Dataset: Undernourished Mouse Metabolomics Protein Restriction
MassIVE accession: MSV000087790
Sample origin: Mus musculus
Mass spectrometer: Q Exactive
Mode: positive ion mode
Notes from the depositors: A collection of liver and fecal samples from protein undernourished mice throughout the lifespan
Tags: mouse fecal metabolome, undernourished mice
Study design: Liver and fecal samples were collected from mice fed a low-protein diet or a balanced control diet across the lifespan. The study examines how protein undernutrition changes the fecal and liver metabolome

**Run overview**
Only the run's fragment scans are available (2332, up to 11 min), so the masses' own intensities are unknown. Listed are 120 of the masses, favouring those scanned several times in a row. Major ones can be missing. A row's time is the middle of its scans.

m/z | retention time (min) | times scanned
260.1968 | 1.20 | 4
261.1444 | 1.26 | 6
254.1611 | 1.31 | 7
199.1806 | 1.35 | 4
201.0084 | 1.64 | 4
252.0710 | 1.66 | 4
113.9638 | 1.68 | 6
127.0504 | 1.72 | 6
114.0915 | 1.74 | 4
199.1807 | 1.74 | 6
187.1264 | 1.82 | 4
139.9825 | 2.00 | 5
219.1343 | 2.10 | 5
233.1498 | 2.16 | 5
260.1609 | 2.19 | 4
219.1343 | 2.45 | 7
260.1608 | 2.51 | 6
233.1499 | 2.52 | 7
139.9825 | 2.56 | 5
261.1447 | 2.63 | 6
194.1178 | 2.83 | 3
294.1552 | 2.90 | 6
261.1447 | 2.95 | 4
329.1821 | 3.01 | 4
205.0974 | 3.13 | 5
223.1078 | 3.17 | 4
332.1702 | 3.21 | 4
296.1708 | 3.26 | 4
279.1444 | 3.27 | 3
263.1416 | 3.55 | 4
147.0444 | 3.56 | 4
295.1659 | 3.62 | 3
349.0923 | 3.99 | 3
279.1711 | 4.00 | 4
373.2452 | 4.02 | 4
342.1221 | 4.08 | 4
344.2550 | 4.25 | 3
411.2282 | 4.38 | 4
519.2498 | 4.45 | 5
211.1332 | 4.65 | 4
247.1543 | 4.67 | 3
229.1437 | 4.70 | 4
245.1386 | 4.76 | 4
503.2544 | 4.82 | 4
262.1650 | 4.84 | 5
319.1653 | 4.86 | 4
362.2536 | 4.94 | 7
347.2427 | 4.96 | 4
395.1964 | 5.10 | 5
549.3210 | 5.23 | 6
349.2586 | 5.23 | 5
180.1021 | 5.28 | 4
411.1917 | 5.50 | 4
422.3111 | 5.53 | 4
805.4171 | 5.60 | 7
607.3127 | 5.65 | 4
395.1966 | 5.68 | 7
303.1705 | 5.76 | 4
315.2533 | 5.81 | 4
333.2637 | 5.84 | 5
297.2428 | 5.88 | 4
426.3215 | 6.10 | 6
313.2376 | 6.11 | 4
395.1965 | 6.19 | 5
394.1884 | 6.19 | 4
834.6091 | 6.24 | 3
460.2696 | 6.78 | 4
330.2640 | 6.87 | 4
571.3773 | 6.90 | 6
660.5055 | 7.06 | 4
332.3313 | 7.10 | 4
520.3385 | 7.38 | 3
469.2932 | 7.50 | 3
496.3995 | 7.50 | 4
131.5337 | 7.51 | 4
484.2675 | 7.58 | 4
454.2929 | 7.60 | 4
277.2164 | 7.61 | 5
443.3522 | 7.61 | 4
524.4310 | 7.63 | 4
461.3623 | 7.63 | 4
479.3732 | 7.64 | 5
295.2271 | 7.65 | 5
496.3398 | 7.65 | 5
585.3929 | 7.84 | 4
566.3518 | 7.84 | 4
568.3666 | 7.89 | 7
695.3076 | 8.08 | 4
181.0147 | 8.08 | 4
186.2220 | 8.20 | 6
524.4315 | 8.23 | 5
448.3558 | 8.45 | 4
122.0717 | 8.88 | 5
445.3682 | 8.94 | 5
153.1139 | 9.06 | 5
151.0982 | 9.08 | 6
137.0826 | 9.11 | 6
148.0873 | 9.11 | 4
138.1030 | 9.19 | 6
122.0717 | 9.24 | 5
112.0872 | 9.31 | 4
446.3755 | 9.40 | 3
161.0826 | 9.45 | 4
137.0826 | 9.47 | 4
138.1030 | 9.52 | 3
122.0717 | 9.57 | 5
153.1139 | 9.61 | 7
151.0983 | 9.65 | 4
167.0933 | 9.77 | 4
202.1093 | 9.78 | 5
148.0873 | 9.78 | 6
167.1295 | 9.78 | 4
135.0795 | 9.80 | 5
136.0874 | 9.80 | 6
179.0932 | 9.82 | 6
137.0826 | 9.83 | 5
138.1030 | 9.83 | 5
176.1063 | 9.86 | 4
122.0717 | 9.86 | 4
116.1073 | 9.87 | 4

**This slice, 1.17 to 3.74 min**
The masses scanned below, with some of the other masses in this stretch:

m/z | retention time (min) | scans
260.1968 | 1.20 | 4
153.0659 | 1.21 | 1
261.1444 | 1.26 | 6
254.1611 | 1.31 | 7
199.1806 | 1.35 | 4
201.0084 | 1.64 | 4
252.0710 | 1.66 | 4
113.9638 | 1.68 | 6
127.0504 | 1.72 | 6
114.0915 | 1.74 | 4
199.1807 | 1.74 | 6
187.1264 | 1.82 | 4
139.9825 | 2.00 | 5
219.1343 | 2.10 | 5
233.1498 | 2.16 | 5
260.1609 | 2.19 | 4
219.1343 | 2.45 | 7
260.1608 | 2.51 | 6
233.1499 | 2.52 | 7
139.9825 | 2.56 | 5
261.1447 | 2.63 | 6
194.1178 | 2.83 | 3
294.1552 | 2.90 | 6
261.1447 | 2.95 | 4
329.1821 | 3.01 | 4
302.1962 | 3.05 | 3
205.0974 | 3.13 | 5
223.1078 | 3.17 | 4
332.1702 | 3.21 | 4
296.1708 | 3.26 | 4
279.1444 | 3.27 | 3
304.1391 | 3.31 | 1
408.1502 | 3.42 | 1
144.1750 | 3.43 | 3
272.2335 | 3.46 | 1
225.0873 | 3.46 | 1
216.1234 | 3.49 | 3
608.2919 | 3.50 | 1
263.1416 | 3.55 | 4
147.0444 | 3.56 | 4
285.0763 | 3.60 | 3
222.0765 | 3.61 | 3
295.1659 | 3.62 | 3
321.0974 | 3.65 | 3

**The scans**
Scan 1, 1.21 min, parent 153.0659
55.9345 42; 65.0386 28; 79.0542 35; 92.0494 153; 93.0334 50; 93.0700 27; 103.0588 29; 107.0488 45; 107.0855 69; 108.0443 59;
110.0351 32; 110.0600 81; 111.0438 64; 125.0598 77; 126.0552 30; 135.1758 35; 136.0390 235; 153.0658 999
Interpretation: C7H9N2O2+; most likely C7H8N2O2 as [M+H]+. No structure assigned. Likely class: Benzene and substituted derivatives.
Peak formulas, by exact mass:
  153.0658 = C7H9N2O2+ precursor
  136.0390 = C7H6NO2+
  126.0552 = C6H8NO2+
  111.0438 = C6H7O2+
  110.0600 = C6H8NO+
  108.0443 = C6H6NO+
  93.0334 = C6H5O+
  92.0494 = C6H6N+
  79.0542 = C6H7+
  65.0386 = C5H5+
Candidates for C7H8N2O2 [M+H]+, with the chance of each:
  3-Amino-4-hydroxybenzamide, NC(=O)c1ccc(O)c(N)c1 (0.19)
  4-amino-3-hydroxybenzamide, NC(=O)c1ccc(N)c(O)c1 (0.03)
  none of these (0.78)

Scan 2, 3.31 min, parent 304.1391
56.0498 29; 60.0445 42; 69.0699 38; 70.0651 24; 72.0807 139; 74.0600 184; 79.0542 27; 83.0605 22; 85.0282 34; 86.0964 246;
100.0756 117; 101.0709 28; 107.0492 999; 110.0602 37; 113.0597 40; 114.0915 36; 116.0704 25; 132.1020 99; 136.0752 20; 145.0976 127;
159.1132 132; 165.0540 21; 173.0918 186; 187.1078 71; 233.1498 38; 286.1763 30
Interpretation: Ion formula C13H22NO7+; adduct and structure open. Likely class: Organooxygen compounds.
Peak formulas, by exact mass:
  113.0597 = C6H9O2+
  107.0492 = C7H7O+

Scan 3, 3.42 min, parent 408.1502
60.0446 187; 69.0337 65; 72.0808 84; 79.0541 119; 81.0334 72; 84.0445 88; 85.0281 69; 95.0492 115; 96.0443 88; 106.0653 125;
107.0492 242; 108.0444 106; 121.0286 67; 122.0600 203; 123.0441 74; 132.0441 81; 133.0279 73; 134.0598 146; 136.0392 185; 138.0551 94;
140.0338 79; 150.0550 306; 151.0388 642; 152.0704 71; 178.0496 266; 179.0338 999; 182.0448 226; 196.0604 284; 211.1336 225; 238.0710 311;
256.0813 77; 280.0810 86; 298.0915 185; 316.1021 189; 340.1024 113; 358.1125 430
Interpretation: Ion formula C16H26NO11+; adduct and structure open.
Peak formulas, by exact mass:
  358.1125 = C15H20NO9+
  340.1024 = C15H18NO8+
  316.1021 = C13H18NO8+
  298.0915 = C13H16NO7+
  280.0810 = C13H14NO6+
  256.0813 = C11H14NO6+
  211.1336 = C12H19O3+
  196.0604 = C9H10NO4+
  182.0448 = C8H8NO4+
  179.0338 = C9H7O4+
  178.0496 = C9H8NO3+
  152.0704 = C8H10NO2+
  151.0388 = C8H7O3+
  150.0550 = C8H8NO2+
  140.0338 = C6H6NO3+
  138.0551 = C7H8NO2+
  136.0392 = C7H6NO2+
  134.0598 = C8H8NO+
  133.0279 = C8H5O2+
  132.0441 = C8H6NO+
  123.0441 = C7H7O2+
  122.0600 = C7H8NO+
  121.0286 = C7H5O2+
  108.0444 = C6H6NO+
  107.0492 = C7H7O+
  106.0653 = C7H8N+
  96.0443 = C5H6NO+
  95.0492 = C6H7O+
  85.0281 = C4H5O2+
  84.0445 = C4H6NO+
  81.0334 = C5H5O+
  79.0541 = C6H7+
  72.0808 = C4H10N+
  69.0337 = C4H5O+
  60.0446 = C2H6NO+

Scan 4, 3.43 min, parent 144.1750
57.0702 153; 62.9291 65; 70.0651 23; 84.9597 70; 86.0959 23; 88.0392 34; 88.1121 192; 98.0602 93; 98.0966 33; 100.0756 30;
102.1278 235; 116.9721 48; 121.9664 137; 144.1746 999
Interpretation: C9H22N+; most likely C9H21N as [M+H]+. No structure assigned.
Peak formulas, by exact mass:
  144.1746 = C9H22N+ precursor
  102.1278 = C6H16N+
  88.1121 = C5H14N+
  86.0959 = C5H12N+
  57.0702 = C4H9+
Candidates for C9H21N [M+H]+, with the chance of each:
  Tripropylamine, CCCN(CCC)CCC (0.47)
  N-butyl-N-methylbutan-1-amine, CCCCN(C)CCCC (0.05)
  none of these (0.48)

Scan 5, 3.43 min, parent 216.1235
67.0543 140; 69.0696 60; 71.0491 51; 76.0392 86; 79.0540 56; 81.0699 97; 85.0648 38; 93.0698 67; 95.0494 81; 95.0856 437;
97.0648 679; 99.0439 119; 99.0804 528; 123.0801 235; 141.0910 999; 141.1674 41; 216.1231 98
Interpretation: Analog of *N=CC(=O)O with * = one 8:1 acyl chain; mass difference +18.0106, +H2O. That gives C10H18NO4+. Treat the relationship as a lead only.
Peak formulas, by exact mass:
  216.1231 = C10H18NO4+ precursor
  141.0910 = C8H13O2+
  123.0801 = C8H11O+
  99.0804 = C6H11O+
  99.0439 = C5H7O2+
  97.0648 = C6H9O+
  95.0856 = C7H11+
  95.0494 = C6H7O+
  93.0698 = C7H9+
  85.0648 = C5H9O+
  81.0699 = C6H9+
  79.0540 = C6H7+
  76.0392 = C2H6NO2+
  71.0491 = C4H7O+
  67.0543 = C5H7+

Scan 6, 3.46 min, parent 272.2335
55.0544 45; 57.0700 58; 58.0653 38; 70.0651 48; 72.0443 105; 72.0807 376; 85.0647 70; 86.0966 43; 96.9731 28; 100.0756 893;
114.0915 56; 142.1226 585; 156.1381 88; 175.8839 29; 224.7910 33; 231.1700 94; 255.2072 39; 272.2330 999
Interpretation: C14H30N3O2+; most likely C14H29N3O2 as [M+H]+. No structure assigned.
Peak formulas, by exact mass:
  272.2330 = C14H30N3O2+ precursor
  255.2072 = C14H27N2O2+
  156.1381 = C9H18NO+
  142.1226 = C8H16NO+
  114.0915 = C6H12NO+
  100.0756 = C5H10NO+
  86.0966 = C5H12N+
  85.0647 = C5H9O+
  72.0807 = C4H10N+
  72.0443 = C3H6NO+
  70.0651 = C4H8N+
  58.0653 = C3H8N+
  57.0700 = C4H9+
  55.0544 = C4H7+
Candidates for C14H29N3O2 [M+H]+, with the chance of each:
  CCCCC(=O)NCCCCNCCCNC(C)=O (in silico) (0.16)
  CCCCC(=O)NCCCNCCCCNC(C)=O (in silico) (0.05)
  none of these (0.79)

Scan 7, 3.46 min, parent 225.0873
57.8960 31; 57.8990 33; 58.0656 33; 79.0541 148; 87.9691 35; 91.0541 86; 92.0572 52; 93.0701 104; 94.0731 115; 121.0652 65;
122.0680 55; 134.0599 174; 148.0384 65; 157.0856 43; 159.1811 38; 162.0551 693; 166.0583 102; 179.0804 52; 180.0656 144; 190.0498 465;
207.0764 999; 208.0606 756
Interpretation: Ion formula C10H13N2O4+; adduct and structure open.
Peak formulas, by exact mass:
  208.0606 = C10H10NO4+
  207.0764 = C10H11N2O3+
  190.0498 = C10H8NO3+
  180.0656 = C9H10NO3+
  162.0551 = C9H8NO2+
  157.0856 = C8H13O3+
  148.0384 = C8H6NO2+
  134.0599 = C8H8NO+
  121.0652 = C8H9O+
  93.0701 = C7H9+
  91.0541 = C7H7+
  79.0541 = C6H7+

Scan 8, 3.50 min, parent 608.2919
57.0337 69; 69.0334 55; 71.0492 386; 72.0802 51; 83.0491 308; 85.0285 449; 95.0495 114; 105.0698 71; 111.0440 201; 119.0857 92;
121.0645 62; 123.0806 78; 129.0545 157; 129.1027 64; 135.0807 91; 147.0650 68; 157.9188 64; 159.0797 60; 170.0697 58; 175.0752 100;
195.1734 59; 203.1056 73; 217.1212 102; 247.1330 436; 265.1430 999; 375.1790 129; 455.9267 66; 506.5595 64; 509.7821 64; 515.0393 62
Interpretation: C27H46NO14+; most likely C27H42O14 as [M+NH4]+. No structure assigned.
Peak formulas, by exact mass:
  265.1430 = C15H21O4+
  247.1330 = C15H19O3+
  195.1734 = C13H23O+
  175.0752 = C11H11O2+
  159.0797 = C11H11O+
  147.0650 = C6H11O4+
  135.0807 = C9H11O+
  129.0545 = C6H9O3+
  123.0806 = C8H11O+
  121.0645 = C8H9O+
  119.0857 = C9H11+
  111.0440 = C6H7O2+
  105.0698 = C8H9+
  95.0495 = C6H7O+
  85.0285 = C4H5O2+
  83.0491 = C5H7O+
  71.0492 = C4H7O+
  69.0334 = C4H5O+
  57.0337 = C3H5O+

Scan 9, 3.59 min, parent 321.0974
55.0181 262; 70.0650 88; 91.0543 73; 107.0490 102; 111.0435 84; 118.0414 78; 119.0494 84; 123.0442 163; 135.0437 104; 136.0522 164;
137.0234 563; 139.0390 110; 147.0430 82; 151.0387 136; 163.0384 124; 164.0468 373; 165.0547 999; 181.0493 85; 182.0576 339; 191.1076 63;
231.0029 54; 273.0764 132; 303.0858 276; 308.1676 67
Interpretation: C16H17O7+; most likely C16H16O7 as [M+H]+. No structure assigned.
Peak formulas, by exact mass:
  303.0858 = C16H15O6+
  273.0764 = C15H13O5+
  191.1076 = C12H15O2+
  182.0576 = C9H10O4+•
  181.0493 = C9H9O4+
  165.0547 = C9H9O3+
  164.0468 = C9H8O3+•
  163.0384 = C9H7O3+
  151.0387 = C8H7O3+
  139.0390 = C7H7O3+
  137.0234 = C7H5O3+
  136.0522 = C8H8O2+•
  135.0437 = C8H7O2+
  123.0442 = C7H7O2+
  119.0494 = C8H7O+
  111.0435 = C6H7O2+
  107.0490 = C7H7O+
  91.0543 = C7H7+
  55.0181 = C3H3O+

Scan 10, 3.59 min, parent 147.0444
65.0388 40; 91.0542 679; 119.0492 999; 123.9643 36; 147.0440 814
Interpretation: Ion formula C9H7O2+; adduct and structure open. May be an in-source fragment.
Peak formulas, by exact mass:
  147.0440 = C9H7O2+ precursor
  119.0492 = C8H7O+
  91.0542 = C7H7+

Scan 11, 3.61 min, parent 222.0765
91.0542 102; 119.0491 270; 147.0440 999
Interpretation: Ion formula C11H12NO4+; adduct and structure open.
Peak formulas, by exact mass:
  147.0440 = C9H7O2+
  119.0491 = C8H7O+
  91.0542 = C7H7+

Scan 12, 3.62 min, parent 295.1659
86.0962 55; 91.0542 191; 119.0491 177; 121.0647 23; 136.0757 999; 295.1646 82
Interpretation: [M+H]+, C15H22N2O4, CC(C)CC(NC(=O)C(N)Cc1ccc(O)cc1)C(=O)O, H-Tyr-Leu-OH [level 2] The isomer H-Tyr-Ile-OH (CCC(C)C(NC(=O)C(N)Cc1ccc(O)cc1)C(=O)O) fits about as well.
Peak formulas, by exact mass:
  295.1646 = C15H23N2O4+ precursor
  136.0757 = C8H10NO+
  121.0647 = C8H9O+
  119.0491 = C8H7O+
  91.0542 = C7H7+
  86.0962 = C5H12N+

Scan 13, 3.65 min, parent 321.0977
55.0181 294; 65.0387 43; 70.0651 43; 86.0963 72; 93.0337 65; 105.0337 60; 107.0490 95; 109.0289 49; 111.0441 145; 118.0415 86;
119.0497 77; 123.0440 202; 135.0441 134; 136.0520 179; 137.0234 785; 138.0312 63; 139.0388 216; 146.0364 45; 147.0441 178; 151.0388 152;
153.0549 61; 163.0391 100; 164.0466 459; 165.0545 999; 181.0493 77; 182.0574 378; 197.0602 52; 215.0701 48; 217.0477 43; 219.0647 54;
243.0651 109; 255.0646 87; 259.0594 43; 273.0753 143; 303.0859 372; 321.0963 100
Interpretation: Ion formula C16H17O7+; adduct and structure open.
Peak formulas, by exact mass:
  321.0963 = C16H17O7+ precursor
  303.0859 = C16H15O6+
  273.0753 = C15H13O5+
  259.0594 = C14H11O5+
  255.0646 = C15H11O4+
  243.0651 = C14H11O4+
  219.0647 = C12H11O4+
  215.0701 = C13H11O3+
  197.0602 = C13H9O2+
  182.0574 = C9H10O4+•
  181.0493 = C9H9O4+
  165.0545 = C9H9O3+
  164.0466 = C9H8O3+•
  163.0391 = C9H7O3+
  153.0549 = C8H9O3+
  151.0388 = C8H7O3+
  147.0441 = C9H7O2+
  139.0388 = C7H7O3+
  137.0234 = C7H5O3+
  136.0520 = C8H8O2+•
  135.0441 = C8H7O2+
  123.0440 = C7H7O2+
  119.0497 = C8H7O+
  111.0441 = C6H7O2+
  109.0289 = C6H5O2+
  107.0490 = C7H7O+
  105.0337 = C7H5O+
  93.0337 = C6H5O+
  65.0387 = C5H5+
  55.0181 = C3H3O+

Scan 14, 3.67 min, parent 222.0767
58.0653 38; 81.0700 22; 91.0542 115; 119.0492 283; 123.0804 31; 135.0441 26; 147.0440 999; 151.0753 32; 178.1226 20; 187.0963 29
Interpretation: Ion formula C11H12NO4+; adduct and structure open.
Peak formulas, by exact mass:
  147.0440 = C9H7O2+
  119.0492 = C8H7O+
  91.0542 = C7H7+

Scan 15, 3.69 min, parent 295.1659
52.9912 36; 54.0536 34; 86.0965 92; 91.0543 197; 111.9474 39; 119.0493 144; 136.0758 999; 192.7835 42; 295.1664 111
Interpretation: H-Tyr-Leu-OH, CC(C)CC(NC(=O)C(N)Cc1ccc(O)cc1)C(=O)O or a close isomer (C15H22N2O4, [M+H]+).
Peak formulas, by exact mass:
  295.1664 = C15H23N2O4+ precursor
  136.0758 = C8H10NO+
  119.0493 = C8H7O+
  91.0543 = C7H7+
  86.0965 = C5H12N+
Candidates for C15H22N2O4 [M+H]+, with the chance of each:
  H-Tyr-Leu-OH, CC(C)CC(NC(=O)C(N)Cc1ccc(O)cc1)C(=O)O (0.40)
  H-Tyr-Ile-OH, CCC(C)C(NC(=O)C(N)Cc1ccc(O)cc1)C(=O)O (0.09)
  none of these (0.51)

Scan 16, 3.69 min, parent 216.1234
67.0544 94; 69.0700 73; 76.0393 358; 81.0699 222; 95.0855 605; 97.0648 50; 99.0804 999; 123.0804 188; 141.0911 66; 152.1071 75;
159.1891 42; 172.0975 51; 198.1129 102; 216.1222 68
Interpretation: Ion formula C10H18NO4+; adduct and structure open. Likely class: Carboxylic acids and derivatives.
Peak formulas, by exact mass:
  216.1222 = C10H18NO4+ precursor
  198.1129 = C10H16NO3+
  172.0975 = C8H14NO3+
  152.1071 = C9H14NO+
  141.0911 = C8H13O2+
  123.0804 = C8H11O+
  99.0804 = C6H11O+
  97.0648 = C6H9O+
  95.0855 = C7H11+
  81.0699 = C6H9+
  76.0393 = C2H6NO2+
  69.0700 = C5H9+
  67.0544 = C5H7+

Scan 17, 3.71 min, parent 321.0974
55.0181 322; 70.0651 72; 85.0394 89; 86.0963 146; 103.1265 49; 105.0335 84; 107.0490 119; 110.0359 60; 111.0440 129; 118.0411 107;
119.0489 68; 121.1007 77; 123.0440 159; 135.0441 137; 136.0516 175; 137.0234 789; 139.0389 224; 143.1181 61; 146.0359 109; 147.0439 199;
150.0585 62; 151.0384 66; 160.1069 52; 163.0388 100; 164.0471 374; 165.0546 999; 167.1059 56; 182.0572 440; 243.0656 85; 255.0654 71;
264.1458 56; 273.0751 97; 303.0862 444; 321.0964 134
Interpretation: Level 4: C16H16O7 | [M+H]+.
Peak formulas, by exact mass:
  321.0964 = C16H17O7+ precursor
  303.0862 = C16H15O6+
  273.0751 = C15H13O5+
  255.0654 = C15H11O4+
  243.0656 = C14H11O4+
  182.0572 = C9H10O4+•
  165.0546 = C9H9O3+
  164.0471 = C9H8O3+•
  163.0388 = C9H7O3+
  151.0384 = C8H7O3+
  147.0439 = C9H7O2+
  146.0359 = C9H6O2+•
  139.0389 = C7H7O3+
  137.0234 = C7H5O3+
  136.0516 = C8H8O2+•
  135.0441 = C8H7O2+
  123.0440 = C7H7O2+
  121.1007 = C9H13+
  119.0489 = C8H7O+
  118.0411 = C8H6O+•
  111.0440 = C6H7O2+
  107.0490 = C7H7O+
  105.0335 = C7H5O+
  55.0181 = C3H3O+

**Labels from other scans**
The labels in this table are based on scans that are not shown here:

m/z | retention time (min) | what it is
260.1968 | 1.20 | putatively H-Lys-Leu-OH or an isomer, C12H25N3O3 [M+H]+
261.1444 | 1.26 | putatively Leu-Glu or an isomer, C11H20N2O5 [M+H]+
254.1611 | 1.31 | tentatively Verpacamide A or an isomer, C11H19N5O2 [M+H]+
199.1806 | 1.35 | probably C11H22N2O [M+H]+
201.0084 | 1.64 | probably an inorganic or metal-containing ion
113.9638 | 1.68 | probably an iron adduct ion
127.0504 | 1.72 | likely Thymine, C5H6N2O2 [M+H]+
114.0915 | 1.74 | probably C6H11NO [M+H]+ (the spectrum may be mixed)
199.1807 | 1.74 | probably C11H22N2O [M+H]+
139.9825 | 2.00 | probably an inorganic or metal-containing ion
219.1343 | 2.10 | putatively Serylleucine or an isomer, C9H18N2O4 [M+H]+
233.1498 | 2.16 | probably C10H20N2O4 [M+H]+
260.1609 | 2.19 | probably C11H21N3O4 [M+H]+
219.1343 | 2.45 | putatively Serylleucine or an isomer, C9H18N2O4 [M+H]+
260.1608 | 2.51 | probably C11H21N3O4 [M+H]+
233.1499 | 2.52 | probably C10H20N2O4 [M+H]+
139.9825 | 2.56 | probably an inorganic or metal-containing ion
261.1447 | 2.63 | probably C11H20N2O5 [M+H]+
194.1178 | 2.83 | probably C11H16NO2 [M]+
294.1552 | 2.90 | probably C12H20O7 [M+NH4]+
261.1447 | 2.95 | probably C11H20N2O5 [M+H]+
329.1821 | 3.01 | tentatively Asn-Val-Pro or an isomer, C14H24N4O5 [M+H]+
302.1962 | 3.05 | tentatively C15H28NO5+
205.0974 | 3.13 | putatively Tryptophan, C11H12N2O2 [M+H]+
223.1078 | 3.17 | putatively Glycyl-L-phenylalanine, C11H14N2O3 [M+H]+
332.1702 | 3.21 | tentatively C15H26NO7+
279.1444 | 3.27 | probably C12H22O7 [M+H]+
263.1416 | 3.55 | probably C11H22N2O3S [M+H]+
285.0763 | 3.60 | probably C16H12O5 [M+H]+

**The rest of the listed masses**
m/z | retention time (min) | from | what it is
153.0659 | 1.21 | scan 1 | probably C7H8N2O2 [M+H]+
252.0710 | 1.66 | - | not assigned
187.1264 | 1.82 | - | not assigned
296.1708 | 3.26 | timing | probably [M+NH4]+ of the molecule that gives 279.1444 (C12H22O7)
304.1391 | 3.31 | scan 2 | C13H22NO7+
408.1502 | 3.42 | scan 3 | C16H26NO11+
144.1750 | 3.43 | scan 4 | probably C9H21N [M+H]+
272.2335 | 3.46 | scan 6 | probably C14H29N3O2 [M+H]+
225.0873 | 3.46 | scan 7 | C10H13N2O4+
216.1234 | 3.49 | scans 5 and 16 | C10H18NO4+
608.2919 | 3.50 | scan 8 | probably C27H42O14 [M+NH4]+
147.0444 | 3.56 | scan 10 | C9H7O2+
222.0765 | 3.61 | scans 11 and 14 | C11H12NO4+
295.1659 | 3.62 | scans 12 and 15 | putatively H-Tyr-Leu-OH or an isomer, C15H22N2O4 [M+H]+
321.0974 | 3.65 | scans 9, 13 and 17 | probably C16H16O7 [M+H]+

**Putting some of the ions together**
- At 3.27 min, 2 masses probably come from one molecule, C12H22O7: 279.1444 [M+H]+ and 296.1708 [M+NH4]+.